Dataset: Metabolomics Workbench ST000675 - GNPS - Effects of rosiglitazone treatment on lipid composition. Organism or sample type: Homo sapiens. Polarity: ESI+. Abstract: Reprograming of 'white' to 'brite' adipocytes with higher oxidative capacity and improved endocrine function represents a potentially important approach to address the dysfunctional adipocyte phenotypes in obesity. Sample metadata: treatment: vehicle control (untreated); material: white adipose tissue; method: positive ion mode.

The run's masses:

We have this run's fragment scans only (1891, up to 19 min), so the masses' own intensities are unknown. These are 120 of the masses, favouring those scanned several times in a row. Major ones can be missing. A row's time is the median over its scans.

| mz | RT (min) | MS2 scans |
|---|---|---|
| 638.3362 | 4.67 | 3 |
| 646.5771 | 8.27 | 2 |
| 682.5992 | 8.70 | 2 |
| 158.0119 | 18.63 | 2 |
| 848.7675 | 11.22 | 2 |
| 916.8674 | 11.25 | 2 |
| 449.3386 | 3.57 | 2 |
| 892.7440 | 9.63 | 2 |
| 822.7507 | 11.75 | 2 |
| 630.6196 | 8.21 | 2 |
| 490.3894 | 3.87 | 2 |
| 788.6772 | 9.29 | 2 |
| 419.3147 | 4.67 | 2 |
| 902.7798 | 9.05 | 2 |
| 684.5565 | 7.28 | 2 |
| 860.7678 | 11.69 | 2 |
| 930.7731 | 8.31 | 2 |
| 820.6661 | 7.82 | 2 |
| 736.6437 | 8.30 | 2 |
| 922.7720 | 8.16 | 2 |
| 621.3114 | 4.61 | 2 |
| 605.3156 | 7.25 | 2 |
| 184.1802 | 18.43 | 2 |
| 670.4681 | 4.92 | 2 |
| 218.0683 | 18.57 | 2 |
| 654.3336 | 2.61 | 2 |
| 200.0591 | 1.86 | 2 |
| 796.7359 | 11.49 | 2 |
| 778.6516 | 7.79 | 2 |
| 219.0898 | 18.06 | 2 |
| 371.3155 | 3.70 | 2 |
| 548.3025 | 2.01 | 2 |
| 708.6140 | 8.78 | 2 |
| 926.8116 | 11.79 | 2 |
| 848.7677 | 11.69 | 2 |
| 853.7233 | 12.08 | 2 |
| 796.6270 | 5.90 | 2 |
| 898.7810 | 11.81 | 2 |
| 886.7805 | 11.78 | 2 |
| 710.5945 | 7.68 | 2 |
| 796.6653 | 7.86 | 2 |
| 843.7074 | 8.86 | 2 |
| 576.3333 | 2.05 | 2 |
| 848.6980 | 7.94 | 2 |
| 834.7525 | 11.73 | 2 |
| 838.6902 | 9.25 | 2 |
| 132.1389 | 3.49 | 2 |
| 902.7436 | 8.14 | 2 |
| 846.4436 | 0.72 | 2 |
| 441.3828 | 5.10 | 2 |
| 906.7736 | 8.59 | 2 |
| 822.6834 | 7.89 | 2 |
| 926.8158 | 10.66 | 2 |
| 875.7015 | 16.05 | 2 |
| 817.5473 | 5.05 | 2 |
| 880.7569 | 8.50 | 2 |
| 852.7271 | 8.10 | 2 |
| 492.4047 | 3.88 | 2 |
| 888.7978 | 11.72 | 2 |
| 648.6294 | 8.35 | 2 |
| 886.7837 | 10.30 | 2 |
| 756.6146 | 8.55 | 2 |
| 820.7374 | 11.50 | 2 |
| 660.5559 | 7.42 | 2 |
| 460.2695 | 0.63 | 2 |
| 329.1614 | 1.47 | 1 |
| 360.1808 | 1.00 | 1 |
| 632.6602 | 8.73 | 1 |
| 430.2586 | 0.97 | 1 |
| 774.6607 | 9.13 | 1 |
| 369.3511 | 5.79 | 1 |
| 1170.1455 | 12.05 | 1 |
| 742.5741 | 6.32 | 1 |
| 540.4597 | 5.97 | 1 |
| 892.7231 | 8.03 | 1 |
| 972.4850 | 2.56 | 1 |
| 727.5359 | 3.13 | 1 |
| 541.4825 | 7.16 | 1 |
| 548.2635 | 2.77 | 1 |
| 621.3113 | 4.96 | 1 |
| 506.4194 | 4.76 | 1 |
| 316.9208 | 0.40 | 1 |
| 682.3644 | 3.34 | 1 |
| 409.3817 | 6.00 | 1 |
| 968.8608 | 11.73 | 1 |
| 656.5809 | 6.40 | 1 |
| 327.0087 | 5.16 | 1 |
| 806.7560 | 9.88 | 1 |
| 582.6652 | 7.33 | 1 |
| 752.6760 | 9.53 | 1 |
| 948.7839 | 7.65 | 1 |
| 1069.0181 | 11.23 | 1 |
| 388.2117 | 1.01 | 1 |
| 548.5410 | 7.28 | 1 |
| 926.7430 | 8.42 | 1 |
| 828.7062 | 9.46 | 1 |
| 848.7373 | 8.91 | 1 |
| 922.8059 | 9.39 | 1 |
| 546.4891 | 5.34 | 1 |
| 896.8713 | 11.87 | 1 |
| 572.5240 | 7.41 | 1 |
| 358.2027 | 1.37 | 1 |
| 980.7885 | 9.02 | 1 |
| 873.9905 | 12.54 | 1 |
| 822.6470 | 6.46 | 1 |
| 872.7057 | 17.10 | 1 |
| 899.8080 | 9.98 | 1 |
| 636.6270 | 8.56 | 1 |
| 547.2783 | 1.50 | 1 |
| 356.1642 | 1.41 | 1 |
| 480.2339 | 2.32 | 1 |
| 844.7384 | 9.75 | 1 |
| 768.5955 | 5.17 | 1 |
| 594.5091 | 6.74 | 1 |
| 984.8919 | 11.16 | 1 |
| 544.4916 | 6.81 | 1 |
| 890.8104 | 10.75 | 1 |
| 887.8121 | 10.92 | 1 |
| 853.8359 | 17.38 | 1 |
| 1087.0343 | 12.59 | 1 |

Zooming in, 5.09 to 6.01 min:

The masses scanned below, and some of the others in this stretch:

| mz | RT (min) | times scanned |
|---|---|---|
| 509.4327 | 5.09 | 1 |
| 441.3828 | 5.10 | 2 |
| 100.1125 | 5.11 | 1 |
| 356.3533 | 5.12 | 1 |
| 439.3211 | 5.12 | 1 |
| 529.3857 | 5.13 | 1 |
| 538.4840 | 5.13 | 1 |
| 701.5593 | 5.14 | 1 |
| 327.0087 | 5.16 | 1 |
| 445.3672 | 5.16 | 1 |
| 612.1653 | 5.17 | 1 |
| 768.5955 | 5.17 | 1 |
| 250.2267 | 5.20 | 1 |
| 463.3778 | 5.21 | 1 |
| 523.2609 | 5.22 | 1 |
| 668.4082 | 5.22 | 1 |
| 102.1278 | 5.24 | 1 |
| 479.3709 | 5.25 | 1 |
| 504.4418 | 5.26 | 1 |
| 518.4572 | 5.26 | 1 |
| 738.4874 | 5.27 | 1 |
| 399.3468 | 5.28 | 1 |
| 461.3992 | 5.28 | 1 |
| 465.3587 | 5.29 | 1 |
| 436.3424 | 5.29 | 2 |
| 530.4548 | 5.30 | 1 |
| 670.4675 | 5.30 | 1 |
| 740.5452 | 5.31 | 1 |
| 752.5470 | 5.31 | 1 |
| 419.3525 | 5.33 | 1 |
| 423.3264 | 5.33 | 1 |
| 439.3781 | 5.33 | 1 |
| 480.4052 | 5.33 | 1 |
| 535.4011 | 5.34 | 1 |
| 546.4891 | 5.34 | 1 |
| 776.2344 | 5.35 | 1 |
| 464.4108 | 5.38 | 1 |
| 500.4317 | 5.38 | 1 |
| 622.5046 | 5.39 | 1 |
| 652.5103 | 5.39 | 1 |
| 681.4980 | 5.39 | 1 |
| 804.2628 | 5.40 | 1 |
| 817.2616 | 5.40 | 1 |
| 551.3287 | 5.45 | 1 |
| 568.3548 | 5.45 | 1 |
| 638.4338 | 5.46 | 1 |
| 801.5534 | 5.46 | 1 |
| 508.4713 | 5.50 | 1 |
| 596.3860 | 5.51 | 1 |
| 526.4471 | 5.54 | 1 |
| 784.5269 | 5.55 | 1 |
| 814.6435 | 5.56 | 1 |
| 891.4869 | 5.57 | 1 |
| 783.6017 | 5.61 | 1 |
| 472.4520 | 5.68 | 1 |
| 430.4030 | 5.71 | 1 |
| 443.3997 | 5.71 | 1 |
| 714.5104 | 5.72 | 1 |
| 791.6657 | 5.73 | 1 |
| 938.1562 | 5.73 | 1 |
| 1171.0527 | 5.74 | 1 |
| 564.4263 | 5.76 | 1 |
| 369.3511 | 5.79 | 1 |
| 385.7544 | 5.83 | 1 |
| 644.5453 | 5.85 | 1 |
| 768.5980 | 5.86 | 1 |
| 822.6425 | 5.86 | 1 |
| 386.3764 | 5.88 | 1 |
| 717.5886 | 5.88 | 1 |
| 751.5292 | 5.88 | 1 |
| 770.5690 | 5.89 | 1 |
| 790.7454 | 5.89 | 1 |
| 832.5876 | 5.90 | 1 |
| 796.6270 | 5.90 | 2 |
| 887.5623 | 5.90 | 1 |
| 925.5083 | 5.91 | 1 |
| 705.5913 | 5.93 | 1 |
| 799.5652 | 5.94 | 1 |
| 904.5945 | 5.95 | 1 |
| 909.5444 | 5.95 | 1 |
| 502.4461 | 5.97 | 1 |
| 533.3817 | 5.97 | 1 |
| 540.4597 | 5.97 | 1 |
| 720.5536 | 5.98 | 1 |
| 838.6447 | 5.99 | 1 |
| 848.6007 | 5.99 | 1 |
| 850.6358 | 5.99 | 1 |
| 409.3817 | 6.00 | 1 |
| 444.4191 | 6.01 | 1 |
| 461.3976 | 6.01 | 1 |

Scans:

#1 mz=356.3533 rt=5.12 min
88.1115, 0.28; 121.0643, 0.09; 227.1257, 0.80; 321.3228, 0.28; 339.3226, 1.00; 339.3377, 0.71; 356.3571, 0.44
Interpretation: Best ion formula, uncertain: C22H46NO2+.

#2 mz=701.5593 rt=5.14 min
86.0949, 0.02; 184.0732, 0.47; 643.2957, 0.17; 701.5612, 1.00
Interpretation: Probably SM 34:2;O2, C39H77N2O6P, as [M+H]+.
Assigned peaks:
m/z 86.0949 C5H12N+
m/z 184.0732 C5H15NO4P+
m/z 701.5612 C39H78N2O6P+ precursor

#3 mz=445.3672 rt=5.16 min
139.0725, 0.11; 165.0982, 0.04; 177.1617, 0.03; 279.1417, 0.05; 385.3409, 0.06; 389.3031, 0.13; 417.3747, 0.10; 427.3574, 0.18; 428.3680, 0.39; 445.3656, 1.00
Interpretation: Best ion formula, uncertain: C29H49O3+.
Assigned peaks:
m/z 389.3031 C25H41O3+ (C4H8 lost)
m/z 417.3747 C28H49O2+ (CO lost)
m/z 427.3574 C29H47O2+ (H2O lost)
m/z 445.3656 C29H49O3+ precursor
Ranked candidates for C29H48O3 [M+H]+:
b-hydroxy-4b-methyl-5a-cholest-7-ene-4a-carboxylate, CC(C)CCCC(C)C1CCC2C3=CCC4C(C)(CCC(O)C4(C)C(=O)O)C3CCC21C: 0.10
CCC(CCC(C)C1CCC2=C3C(O)C4OC45CC(O)CCC5(C)C3CCC21C)C(C)C: 0.04
CCC1(O)CCC2(C)C(=CCC3C2C(=O)CC2(C)C(C(C)CCC(O)C(C)C)CCC32)C1: 0.03
none of these: 0.83

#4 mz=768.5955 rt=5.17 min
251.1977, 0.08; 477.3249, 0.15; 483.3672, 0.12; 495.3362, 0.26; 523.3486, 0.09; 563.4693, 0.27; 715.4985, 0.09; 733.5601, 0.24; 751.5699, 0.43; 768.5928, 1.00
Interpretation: Precursor loses NH3 to 751.5699, H2O + NH3 to 733.5601. Formula: undetermined. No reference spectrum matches.

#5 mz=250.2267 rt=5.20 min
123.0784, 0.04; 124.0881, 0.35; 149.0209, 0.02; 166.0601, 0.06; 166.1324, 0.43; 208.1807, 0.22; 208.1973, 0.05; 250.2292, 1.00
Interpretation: Likely formula C15H27N3 ([M+H]+, ion C15H28N3+).
Assigned peaks:
m/z 124.0881 C6H10N3+ (C9H18 lost)
m/z 166.1324 C9H16N3+ (C6H12 lost)
m/z 208.1807 C12H22N3+ (C3H6 lost)
m/z 250.2292 C15H28N3+ precursor

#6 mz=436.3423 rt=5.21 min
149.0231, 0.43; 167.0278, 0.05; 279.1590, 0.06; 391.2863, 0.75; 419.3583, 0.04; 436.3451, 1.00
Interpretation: Likely formula C26H42O4 ([M+NH4]+, ion C26H46NO4+). Class: Benzene and substituted derivatives. A better scan would help confirm this.
Assigned peaks:
m/z 149.0231 C8H5O3+
m/z 279.1590 C16H23O4+ (C10H23N lost)
m/z 391.2863 C24H39O4+ (C2H7N lost)
m/z 436.3451 C26H46NO4+ precursor

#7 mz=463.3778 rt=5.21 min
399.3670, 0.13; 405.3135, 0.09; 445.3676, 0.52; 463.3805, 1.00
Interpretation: Best ion formula, uncertain: C29H51O4+. Another ion of the same compound would help confirm this.
Assigned peaks:
m/z 399.3670 C28H47O+ (CH2O2 + H2O lost)
m/z 445.3676 C29H49O3+ (H2O lost)
m/z 463.3805 C29H51O4+ precursor

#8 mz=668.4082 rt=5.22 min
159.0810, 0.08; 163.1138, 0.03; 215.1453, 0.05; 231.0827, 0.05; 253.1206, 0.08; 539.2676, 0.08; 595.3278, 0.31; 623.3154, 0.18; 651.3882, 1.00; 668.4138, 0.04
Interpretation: Precursor loses NH3 to 651.3882. Tentative formulas, best first: C32H63NO11P+, score 0.12. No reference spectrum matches.

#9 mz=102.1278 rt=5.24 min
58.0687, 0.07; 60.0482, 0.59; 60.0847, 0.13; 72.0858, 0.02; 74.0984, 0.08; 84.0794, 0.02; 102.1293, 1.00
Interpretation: Best ion formula, uncertain: C6H16N+.

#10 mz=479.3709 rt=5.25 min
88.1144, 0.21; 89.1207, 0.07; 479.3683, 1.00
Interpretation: Ion formula C27H52NaO5+; adduct and structure open. Another ion of the same compound would help confirm this.

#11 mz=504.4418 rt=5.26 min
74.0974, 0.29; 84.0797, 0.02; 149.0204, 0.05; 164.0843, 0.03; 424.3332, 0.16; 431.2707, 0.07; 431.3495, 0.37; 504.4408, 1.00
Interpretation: Fragments with one fitting formula: 84.0797 C5H10N+, 74.0974 C4H12N+. Tentative formulas, best first: C32H58NO3+, score 0.43. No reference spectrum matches.

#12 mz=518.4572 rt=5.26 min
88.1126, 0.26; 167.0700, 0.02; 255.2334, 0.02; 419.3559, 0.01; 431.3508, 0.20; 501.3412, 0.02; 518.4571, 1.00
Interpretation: Tentative formulas, best first: C33H60NO3+, score 0.67. If right, neutral C33H59NO3, [M+H]+. If C33H60NO3+: assigned ions: 431.3508 C28H47O3+, 255.2334 C16H31O2+, 167.0700 C9H11O3+, 88.1126 C5H14N+. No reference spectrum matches.

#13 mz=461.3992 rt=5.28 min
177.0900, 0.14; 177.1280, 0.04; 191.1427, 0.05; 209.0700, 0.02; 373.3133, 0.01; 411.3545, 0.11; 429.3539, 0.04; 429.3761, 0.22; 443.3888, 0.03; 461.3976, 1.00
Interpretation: Best ion formula, uncertain: C30H53O3+.
Assigned peaks:
m/z 177.0900 C11H13O2+
m/z 177.1280 C12H17O+
m/z 191.1427 C13H19O+
m/z 373.3133 C25H41O2+ (C5H12O lost)
m/z 429.3761 C29H49O2+ (CH4O lost)
m/z 443.3888 C30H51O2+ (H2O lost)
m/z 461.3976 C30H53O3+ precursor
Ranked candidates for C30H52O3 [M+H]+:
COC1(OC)CCC2(C)C(C1)C(=O)CC1C2CCC2(C)C(C(C)CCC(C)C(C)C)CCC12: 0.29
COCc1c(C)c(C)c(O)c2c1OC(C)(CCCC(C)CCCC(C)CCCC(C)C)CC2: 0.09
COCc1c(C)c2c(c(C)c1O)CCC(C)(CCCC(C)CCCC(C)CCCC(C)C)O2: 0.05
none of these: 0.57

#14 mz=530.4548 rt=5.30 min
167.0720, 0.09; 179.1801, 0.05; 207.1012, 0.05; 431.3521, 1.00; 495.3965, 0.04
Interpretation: Ion formula C34H60NO3+; adduct and structure open.
Assigned peaks:
m/z 167.0720 C9H11O3+
m/z 179.1801 C13H23+
m/z 207.1012 C12H15O3+
m/z 431.3521 C28H47O3+ (C6H13N lost)

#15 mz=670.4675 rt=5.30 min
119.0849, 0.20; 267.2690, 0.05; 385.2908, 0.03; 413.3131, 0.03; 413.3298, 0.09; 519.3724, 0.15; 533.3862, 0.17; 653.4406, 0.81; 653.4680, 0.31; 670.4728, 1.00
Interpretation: Best ion formula, uncertain: C40H64NO7+. A better scan would help confirm this.
Assigned peaks:
m/z 119.0849 C9H11+
m/z 267.2690 C18H35O+
m/z 519.3724 C31H51O6+ (C9H13NO lost)
m/z 533.3862 C32H53O6+ (C8H11NO lost)
m/z 653.4406 C40H61O7+ (NH3 lost)
m/z 670.4728 C40H64NO7+ precursor

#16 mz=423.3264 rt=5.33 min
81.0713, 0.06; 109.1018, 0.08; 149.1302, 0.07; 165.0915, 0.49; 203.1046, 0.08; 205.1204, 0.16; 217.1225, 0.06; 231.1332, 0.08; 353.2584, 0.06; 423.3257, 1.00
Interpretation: Best ion formula, uncertain: C29H43O2+. This spectrum alone may not be enough to confirm it.
Assigned peaks:
m/z 81.0713 C6H9+
m/z 109.1018 C8H13+
m/z 165.0915 C10H13O2+
m/z 205.1204 C13H17O2+
m/z 217.1225 C14H17O2+
m/z 423.3257 C29H43O2+ precursor

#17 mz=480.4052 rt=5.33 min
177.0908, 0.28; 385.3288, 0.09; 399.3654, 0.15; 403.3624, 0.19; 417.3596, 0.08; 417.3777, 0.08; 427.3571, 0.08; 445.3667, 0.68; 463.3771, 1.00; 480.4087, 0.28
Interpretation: Likely formula C29H50O4 ([M+NH4]+, ion C29H54NO4+).
Assigned peaks:
m/z 177.0908 C11H13O2+
m/z 385.3288 C23H45O4+ (C6H9N lost)
m/z 399.3654 C28H47O+
m/z 417.3777 C28H49O2+ (CH5NO2 lost)
m/z 427.3571 C29H47O2+ (2 H2O + NH3 lost)
m/z 445.3667 C29H49O3+ (H2O + NH3 lost)
m/z 463.3771 C29H51O4+ (NH3 lost)
m/z 480.4087 C29H54NO4+ precursor
Ranked candidates for C29H50O4 [M+NH4]+:
CC1=C(CCC(C)(O)CCCC(C)CCCC(C)CCCC(C)C)C(=O)C2(C)OC2(C)C1=O: 0.16
Alpha-Tocospiro A, CC(=O)C1(O)C(C)=C(C)C(=O)C12CCC(C)(CCCC(C)CCCC(C)CCCC(C)C)O2: 0.15
CC1=C(C)C(=O)C2(CCC(C)(O)CCCC(C)CCCC(C)CCCC(C)C)OC2(C)C1=O: 0.10
CC1=C2CCC(C)(CCCC(C)CCCC(C)CCCC(C)C)OC23OC3(C)C(C)(O)C1=O: 0.07
CC(=O)C12OC(C)(CCCC(C)CCCC(C)CCCC(C)C)CCC1(O)C(=O)C(C)=C2C: 0.05
none of these: 0.47

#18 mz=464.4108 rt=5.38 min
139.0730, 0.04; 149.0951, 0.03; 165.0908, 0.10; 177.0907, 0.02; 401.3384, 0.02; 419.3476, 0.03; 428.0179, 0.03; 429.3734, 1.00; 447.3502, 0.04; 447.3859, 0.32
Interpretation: Likely formula C29H50O3 ([M+NH4]+, ion C29H54NO3+). Class: Prenol lipids.
Assigned peaks:
m/z 165.0908 C10H13O2+
m/z 429.3734 C29H49O2+ (H2O + NH3 lost)
m/z 447.3859 C29H51O3+ (NH3 lost)

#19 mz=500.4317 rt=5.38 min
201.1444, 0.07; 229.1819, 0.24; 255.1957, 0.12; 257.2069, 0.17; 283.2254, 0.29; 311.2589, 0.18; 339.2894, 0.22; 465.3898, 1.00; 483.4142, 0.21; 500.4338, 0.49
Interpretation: diacylglycerol; DG 26:1; C29H54O5; [M+NH4]+.
Assigned peaks:
m/z 229.1819 C13H25O3+
m/z 255.1957 C15H27O3+
m/z 283.2254 C17H31O3+
m/z 311.2589 C19H35O3+ (C10H23NO2 lost)
m/z 339.2894 C21H39O3+ (C8H19NO2 lost)
m/z 465.3898 C29H53O4+ (H2O + NH3 lost)
m/z 500.4338 C29H58NO5+ precursor

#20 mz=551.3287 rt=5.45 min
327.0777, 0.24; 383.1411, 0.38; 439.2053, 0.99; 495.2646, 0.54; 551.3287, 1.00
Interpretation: Likely formula C34H47O4P ([M+H]+, ion C34H48O4P+). Class: Organic phosphoric acids and derivatives. A better scan would help confirm this.
Assigned peaks:
m/z 327.0777 C18H16O4P+
m/z 383.1411 C22H24O4P+ (C12H24 lost)
m/z 439.2053 C26H32O4P+ (C8H16 lost)
m/z 495.2646 C30H40O4P+ (C4H8 lost)
m/z 551.3287 C34H48O4P+ precursor
Ranked candidates for C34H47O4P [M+H]+:
bis(2,4-ditert-butylphenyl) phenyl phosphate, CC(C)(C)c1ccc(OP(=O)(Oc2ccccc2)Oc2ccc(C(C)(C)C)cc2C(C)(C)C)c(C(C)(C)C)c1: 0.44
none of these: 0.56

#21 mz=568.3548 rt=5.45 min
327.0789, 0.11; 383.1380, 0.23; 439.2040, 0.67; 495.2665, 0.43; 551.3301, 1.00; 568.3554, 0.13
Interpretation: Elutes with scan 20, and the two masses fit one molecule, C34H47O4P, as [M+H]+ there and [M+NH4]+ here. So this ion is probably C34H51NO4P+.
Assigned peaks:
m/z 327.0789 C18H16O4P+
m/z 383.1380 C22H24O4P+ (C12H27N lost)
m/z 439.2040 C26H32O4P+ (C8H19N lost)
m/z 495.2665 C30H40O4P+ (C4H11N lost)
m/z 551.3301 C34H48O4P+ (NH3 lost)
m/z 568.3554 C34H51NO4P+ precursor
Ranked candidates for C34H47O4P [M+NH4]+:
bis(2,4-ditert-butylphenyl) phenyl phosphate, CC(C)(C)c1ccc(OP(=O)(Oc2ccccc2)Oc2ccc(C(C)(C)C)cc2C(C)(C)C)c(C(C)(C)C)c1: 0.22
CC(C)(C)c1ccc(OP(=O)(Oc2ccc(C(C)(C)C)cc2)Oc2ccc(C(C)(C)C)cc2C(C)(C)C)cc1 (in silico): 0.12
none of these: 0.66

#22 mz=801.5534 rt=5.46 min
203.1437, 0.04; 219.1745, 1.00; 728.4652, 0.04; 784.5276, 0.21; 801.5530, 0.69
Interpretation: Tentatively Irganox 3114, CC(C)(C)c1cc(Cn2c(=O)n(Cc3cc(C(C)(C)C)c(O)c(C(C)(C)C)c3)c(=O)n(Cc3cc(C(C)(C)C)c(O)c(C(C)(C)C)c3)c2=O)cc(C(C)(C)C)c1O (C48H69N3O6, [M+NH4]+).
Assigned peaks:
m/z 203.1437 C14H19O+
m/z 219.1745 C15H23O+
m/z 784.5276 C48H70N3O6+ (NH3 lost)
m/z 801.5530 C48H73N4O6+ precursor
Ranked candidates for C48H69N3O6 [M+NH4]+:
Irganox 3114, CC(C)(C)c1cc(Cn2c(=O)n(Cc3cc(C(C)(C)C)c(O)c(C(C)(C)C)c3)c(=O)n(Cc3cc(C(C)(C)C)c(O)c(C(C)(C)C)c3)c2=O)cc(C(C)(C)C)c1O: 0.65
none of these: 0.35

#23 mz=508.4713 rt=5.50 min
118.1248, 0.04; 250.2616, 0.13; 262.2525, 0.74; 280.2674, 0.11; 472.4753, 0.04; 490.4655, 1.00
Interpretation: Precursor loses H2O to 490.4655. Tentative formulas, best first: C32H62NO3+, score 0.68. If C32H62NO3+: assigned ions: 490.4655 C32H60NO2+, 262.2525 C18H32N+. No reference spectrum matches.

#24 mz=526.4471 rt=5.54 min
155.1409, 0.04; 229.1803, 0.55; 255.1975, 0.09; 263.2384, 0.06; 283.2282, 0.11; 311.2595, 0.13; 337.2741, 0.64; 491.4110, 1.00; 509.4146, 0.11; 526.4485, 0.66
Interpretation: [M+NH4]+ of DG 10:0_18:2, C31H56O5 (rule-based lipid annotation).
Assigned peaks:
m/z 229.1803 C13H25O3+
m/z 255.1975 C15H27O3+
m/z 263.2384 C18H31O+
m/z 283.2282 C17H31O3+
m/z 311.2595 C19H35O3+
m/z 337.2741 C21H37O3+ (C10H23NO2 lost)
m/z 491.4110 C31H55O4+ (H2O + NH3 lost)
m/z 526.4485 C31H60NO5+ precursor

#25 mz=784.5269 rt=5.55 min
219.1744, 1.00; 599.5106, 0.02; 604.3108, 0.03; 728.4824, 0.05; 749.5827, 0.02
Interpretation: Best ion formula, uncertain: C48H70N3O6+. A better scan would help confirm this.
Assigned peaks:
m/z 219.1744 C15H23O+
Ranked candidates for C48H69N3O6 [M+H]+:
Irganox 3114, CC(C)(C)c1cc(Cn2c(=O)n(Cc3cc(C(C)(C)C)c(O)c(C(C)(C)C)c3)c(=O)n(Cc3cc(C(C)(C)C)c(O)c(C(C)(C)C)c3)c2=O)cc(C(C)(C)C)c1O: 0.29
none of these: 0.71

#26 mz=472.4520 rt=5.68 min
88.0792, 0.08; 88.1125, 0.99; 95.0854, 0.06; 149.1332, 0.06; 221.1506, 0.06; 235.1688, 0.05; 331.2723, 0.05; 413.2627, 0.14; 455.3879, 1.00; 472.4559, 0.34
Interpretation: Fragments with one fitting formula: 149.1332 C11H17+, 88.1125 C5H14N+. Formula: undetermined. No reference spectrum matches.

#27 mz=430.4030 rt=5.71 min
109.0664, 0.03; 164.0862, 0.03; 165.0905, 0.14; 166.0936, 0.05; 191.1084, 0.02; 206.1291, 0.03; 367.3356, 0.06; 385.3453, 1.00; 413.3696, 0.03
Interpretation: Best ion formula, uncertain: C29H52NO+.
Assigned peaks:
m/z 367.3356 C27H43+
m/z 385.3453 C27H45O+ (C2H7N lost)

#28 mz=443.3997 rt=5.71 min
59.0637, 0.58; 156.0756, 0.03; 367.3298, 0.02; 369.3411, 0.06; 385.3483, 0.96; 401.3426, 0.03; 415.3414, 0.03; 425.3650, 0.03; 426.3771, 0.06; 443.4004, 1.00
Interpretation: Best ion formula, uncertain: C29H51N2O+. Class: Steroids and steroid derivatives.
Assigned peaks:
m/z 385.3483 C27H45O+ (C2H6N2 lost)
m/z 426.3771 C29H48NO+ (NH3 lost)
m/z 443.4004 C29H51N2O+ precursor

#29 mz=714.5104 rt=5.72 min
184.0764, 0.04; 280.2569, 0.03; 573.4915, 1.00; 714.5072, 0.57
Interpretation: Best ion formula, uncertain: C39H73NO8P+. Class: Glycerophospholipids.
Assigned peaks:
m/z 573.4915 C37H65O4+ (C2H8NO4P lost)
m/z 714.5072 C39H73NO8P+ precursor

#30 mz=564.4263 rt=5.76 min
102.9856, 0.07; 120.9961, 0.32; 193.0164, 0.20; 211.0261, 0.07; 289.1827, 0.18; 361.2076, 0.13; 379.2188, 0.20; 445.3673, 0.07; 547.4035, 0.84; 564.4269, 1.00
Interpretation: [M+NH4]+ of C30H58O6S; a weak lead is Propanoic acid, 3,3'-sulfonylbis-, didodecyl ester, CCCCCCCCCCCCOC(=O)CCS(=O)(=O)CCC(=O)OCCCCCCCCCCCC or something close to it.
Assigned peaks:
m/z 102.9856 C3H3O2S+
m/z 120.9961 C3H5O3S+
m/z 193.0164 C6H9O5S+
m/z 379.2188 C18H35O6S+ (C12H27N lost)
m/z 547.4035 C30H59O6S+ (NH3 lost)
m/z 564.4269 C30H62NO6S+ precursor

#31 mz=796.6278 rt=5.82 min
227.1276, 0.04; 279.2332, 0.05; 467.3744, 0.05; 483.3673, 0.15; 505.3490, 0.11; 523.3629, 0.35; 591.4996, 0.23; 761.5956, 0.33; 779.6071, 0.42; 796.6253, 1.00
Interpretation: Precursor loses NH3 to 779.6071, H2O + NH3 to 761.5956. Formula: undetermined. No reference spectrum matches.

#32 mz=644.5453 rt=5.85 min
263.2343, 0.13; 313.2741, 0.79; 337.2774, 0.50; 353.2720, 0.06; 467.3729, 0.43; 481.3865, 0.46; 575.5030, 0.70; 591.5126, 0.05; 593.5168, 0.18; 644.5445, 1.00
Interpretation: Best ion formula, uncertain: C37H74NO7+.

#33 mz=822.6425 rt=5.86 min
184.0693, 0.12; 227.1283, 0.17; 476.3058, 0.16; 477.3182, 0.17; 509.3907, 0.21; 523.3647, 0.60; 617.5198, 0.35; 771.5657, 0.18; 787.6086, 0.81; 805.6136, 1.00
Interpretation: Precursor loses NH3 to 805.6136, H2O + NH3 to 787.6086. Formula: undetermined. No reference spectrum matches.

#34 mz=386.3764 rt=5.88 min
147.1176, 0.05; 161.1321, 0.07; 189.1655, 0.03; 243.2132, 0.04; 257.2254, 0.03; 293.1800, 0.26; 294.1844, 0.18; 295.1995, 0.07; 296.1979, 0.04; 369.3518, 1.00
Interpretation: Ion formula C27H48N+; adduct and structure open. Class: Steroids and steroid derivatives.
Assigned peaks:
m/z 147.1176 C11H15+
m/z 161.1321 C12H17+
m/z 369.3518 C27H45+ (NH3 lost)

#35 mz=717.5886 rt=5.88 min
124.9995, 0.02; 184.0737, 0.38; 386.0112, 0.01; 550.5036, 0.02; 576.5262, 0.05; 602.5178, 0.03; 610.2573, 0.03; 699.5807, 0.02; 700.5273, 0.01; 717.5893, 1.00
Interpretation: Level 3: SM 35:1;O2 | C40H81N2O6P | [M+H]+.
Assigned peaks:
m/z 184.0737 C5H15NO4P+
m/z 550.5036 C38H64NO+
m/z 699.5807 C40H80N2O5P+ (H2O lost)
m/z 717.5893 C40H82N2O6P+ precursor

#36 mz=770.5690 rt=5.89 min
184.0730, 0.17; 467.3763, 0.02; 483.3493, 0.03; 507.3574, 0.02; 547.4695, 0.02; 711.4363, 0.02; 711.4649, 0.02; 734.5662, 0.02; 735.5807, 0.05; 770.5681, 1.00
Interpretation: Best ion formula, uncertain: C43H81NO8P+. Class: Glycerophospholipids.
Assigned peaks:
m/z 184.0730 C5H15NO4P+
m/z 467.3763 C28H51O5+
m/z 507.3574 C30H52O4P+
m/z 770.5681 C43H81NO8P+ precursor

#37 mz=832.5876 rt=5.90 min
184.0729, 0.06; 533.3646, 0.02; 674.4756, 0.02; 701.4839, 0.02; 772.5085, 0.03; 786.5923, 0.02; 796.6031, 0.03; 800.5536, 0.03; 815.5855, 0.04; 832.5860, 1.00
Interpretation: Level 3: PC 40:7 | C48H82NO8P | [M+H]+.
Assigned peaks:
m/z 184.0729 C5H15NO4P+
m/z 533.3646 C28H54O7P+
m/z 674.4756 C36H69NO8P+ (C12H14 lost)
m/z 800.5536 C47H79NO7P+ (CH4O lost)
m/z 832.5860 C48H83NO8P+ precursor

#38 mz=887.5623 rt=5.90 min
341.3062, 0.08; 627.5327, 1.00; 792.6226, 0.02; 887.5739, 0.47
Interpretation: Likely formula C47H83O13P ([M+H]+, ion C47H84O13P+). Class: Glycerophospholipids.
Assigned peaks:
m/z 341.3062 C21H41O3+
m/z 887.5739 C47H84O13P+ precursor

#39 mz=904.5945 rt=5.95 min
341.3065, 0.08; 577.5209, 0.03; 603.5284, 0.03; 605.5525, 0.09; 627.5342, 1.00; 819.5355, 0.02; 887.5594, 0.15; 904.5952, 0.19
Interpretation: Elutes with scan 38, and together they fit one molecule, C47H83O13P, as [M+H]+ there and [M+NH4]+ here. [M+NH4]+ of PI 38:4, C47H83O13P (rule-based lipid annotation).
Assigned peaks:
m/z 341.3065 C21H41O3+
m/z 605.5525 C39H73O4+
m/z 627.5342 C41H71O4+
m/z 887.5594 C47H84O13P+ (NH3 lost)
m/z 904.5952 C47H87NO13P+ precursor

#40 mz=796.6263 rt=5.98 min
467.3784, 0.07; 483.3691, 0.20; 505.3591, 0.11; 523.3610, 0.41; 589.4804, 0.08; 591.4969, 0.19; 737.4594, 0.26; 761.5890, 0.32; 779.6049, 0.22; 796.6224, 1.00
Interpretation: Precursor loses NH3 to 779.6049, H2O + NH3 to 761.5890. Formula: undetermined. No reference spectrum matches.

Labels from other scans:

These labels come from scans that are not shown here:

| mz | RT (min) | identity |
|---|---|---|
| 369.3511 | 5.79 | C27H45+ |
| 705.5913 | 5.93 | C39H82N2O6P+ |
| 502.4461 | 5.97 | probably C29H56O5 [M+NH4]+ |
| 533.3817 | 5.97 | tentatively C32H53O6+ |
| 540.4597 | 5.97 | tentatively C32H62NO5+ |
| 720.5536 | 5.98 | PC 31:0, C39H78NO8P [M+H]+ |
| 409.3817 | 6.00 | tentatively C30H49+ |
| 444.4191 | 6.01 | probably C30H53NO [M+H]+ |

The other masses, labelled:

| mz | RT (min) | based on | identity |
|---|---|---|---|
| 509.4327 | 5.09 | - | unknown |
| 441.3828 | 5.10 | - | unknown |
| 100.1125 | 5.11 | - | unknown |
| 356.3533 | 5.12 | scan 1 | tentatively C22H46NO2+ |
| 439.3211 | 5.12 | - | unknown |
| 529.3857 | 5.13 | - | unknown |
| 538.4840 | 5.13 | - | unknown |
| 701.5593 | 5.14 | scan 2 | likely SM 34:2;O2, C39H77N2O6P [M+H]+ |
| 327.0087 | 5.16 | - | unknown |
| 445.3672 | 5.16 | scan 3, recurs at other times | tentatively C29H49O3+ (perhaps background, or a peak's tail) |
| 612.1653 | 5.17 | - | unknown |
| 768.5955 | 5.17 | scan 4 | unknown |
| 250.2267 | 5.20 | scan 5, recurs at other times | probably C15H27N3 [M+H]+ (perhaps background, or a peak's tail) |
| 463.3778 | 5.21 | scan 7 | tentatively C29H51O4+ |
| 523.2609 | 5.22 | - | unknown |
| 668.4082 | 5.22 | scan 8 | unknown |
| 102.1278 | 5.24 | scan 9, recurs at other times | tentatively C6H16N+ (perhaps background, or a peak's tail) |
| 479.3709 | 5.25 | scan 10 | probably C27H52NaO5+ |
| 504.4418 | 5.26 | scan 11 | unknown |
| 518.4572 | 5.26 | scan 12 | unknown |
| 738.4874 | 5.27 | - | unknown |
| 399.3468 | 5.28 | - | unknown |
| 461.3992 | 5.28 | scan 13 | tentatively C30H53O3+ |
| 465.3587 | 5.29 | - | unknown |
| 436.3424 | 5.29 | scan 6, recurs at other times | probably C26H42O4 [M+NH4]+ (perhaps background, or a peak's tail) |
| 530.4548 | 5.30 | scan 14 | C34H60NO3+ |
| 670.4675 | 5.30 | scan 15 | tentatively C40H64NO7+ |
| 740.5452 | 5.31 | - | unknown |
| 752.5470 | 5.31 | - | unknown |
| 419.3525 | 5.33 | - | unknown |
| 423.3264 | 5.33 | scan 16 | tentatively C29H43O2+ |
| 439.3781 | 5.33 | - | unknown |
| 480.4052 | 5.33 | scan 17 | probably C29H50O4 [M+NH4]+ |
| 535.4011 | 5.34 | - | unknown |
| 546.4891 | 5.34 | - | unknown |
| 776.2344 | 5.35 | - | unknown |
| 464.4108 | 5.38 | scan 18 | probably C29H50O3 [M+NH4]+ |
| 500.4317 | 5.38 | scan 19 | DG 26:1, C29H54O5 [M+NH4]+ |
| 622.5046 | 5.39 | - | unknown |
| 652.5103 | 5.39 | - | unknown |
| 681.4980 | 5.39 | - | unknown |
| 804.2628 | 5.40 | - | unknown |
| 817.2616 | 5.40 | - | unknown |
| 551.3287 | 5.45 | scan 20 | probably C34H47O4P [M+H]+ |
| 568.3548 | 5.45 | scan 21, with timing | probably [M+NH4]+ of the molecule that gives 551.3287 (C34H47O4P) |
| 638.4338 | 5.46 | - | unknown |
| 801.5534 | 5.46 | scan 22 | tentatively Irganox 3114, C48H69N3O6 [M+NH4]+, usually a lab contaminant |
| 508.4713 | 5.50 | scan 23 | unknown |
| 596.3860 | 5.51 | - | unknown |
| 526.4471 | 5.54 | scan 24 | DG 10:0_18:2, C31H56O5 [M+NH4]+ |
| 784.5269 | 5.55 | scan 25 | tentatively C48H70N3O6+ |
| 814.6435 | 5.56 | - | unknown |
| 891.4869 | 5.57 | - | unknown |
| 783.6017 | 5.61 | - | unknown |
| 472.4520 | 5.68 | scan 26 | unknown |
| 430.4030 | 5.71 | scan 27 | tentatively C29H52NO+ |
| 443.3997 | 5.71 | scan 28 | tentatively C29H51N2O+ |
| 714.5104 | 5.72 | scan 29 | tentatively C39H73NO8P+ |
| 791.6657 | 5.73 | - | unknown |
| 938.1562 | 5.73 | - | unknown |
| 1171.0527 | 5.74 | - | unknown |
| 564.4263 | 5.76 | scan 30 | tentatively Propanoic acid, 3,3'-sulfonylbis-, didodecyl ester or an isomer, C30H58O6S [M+NH4]+, usually a lab contaminant |
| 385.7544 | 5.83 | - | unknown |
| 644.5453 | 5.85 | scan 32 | tentatively C37H74NO7+ |
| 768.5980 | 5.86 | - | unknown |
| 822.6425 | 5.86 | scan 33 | unknown |
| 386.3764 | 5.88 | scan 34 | C27H48N+ |
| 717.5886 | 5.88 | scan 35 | SM 35:1;O2, C40H81N2O6P [M+H]+ |
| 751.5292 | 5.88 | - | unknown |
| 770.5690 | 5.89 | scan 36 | tentatively C43H81NO8P+ |
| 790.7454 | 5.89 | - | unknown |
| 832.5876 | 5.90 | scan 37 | PC 40:7, C48H82NO8P [M+H]+ |
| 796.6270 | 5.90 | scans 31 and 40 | unknown |
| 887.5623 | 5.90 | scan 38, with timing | probably [M+H]+ of the molecule that gives 904.5945 (PI 38:4) |
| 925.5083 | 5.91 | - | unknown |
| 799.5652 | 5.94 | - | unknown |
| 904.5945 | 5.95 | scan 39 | PI 38:4, C47H83O13P [M+NH4]+ |
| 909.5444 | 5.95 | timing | probably [M+Na]+ of the molecule that gives 904.5945 (PI 38:4) |
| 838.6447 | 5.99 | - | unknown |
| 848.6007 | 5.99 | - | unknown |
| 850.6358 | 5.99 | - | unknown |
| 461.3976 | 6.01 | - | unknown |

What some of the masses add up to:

- At 5.45 min, 2 masses probably come from one molecule, C34H47O4P: 551.3287 [M+H]+ and 568.3548 [M+NH4]+.
- At 5.95 min, 3 masses probably come from one molecule, PI 38:4 (C47H83O13P): 904.5945 [M+NH4]+, 887.5623 [M+H]+ and 909.5444 [M+Na]+.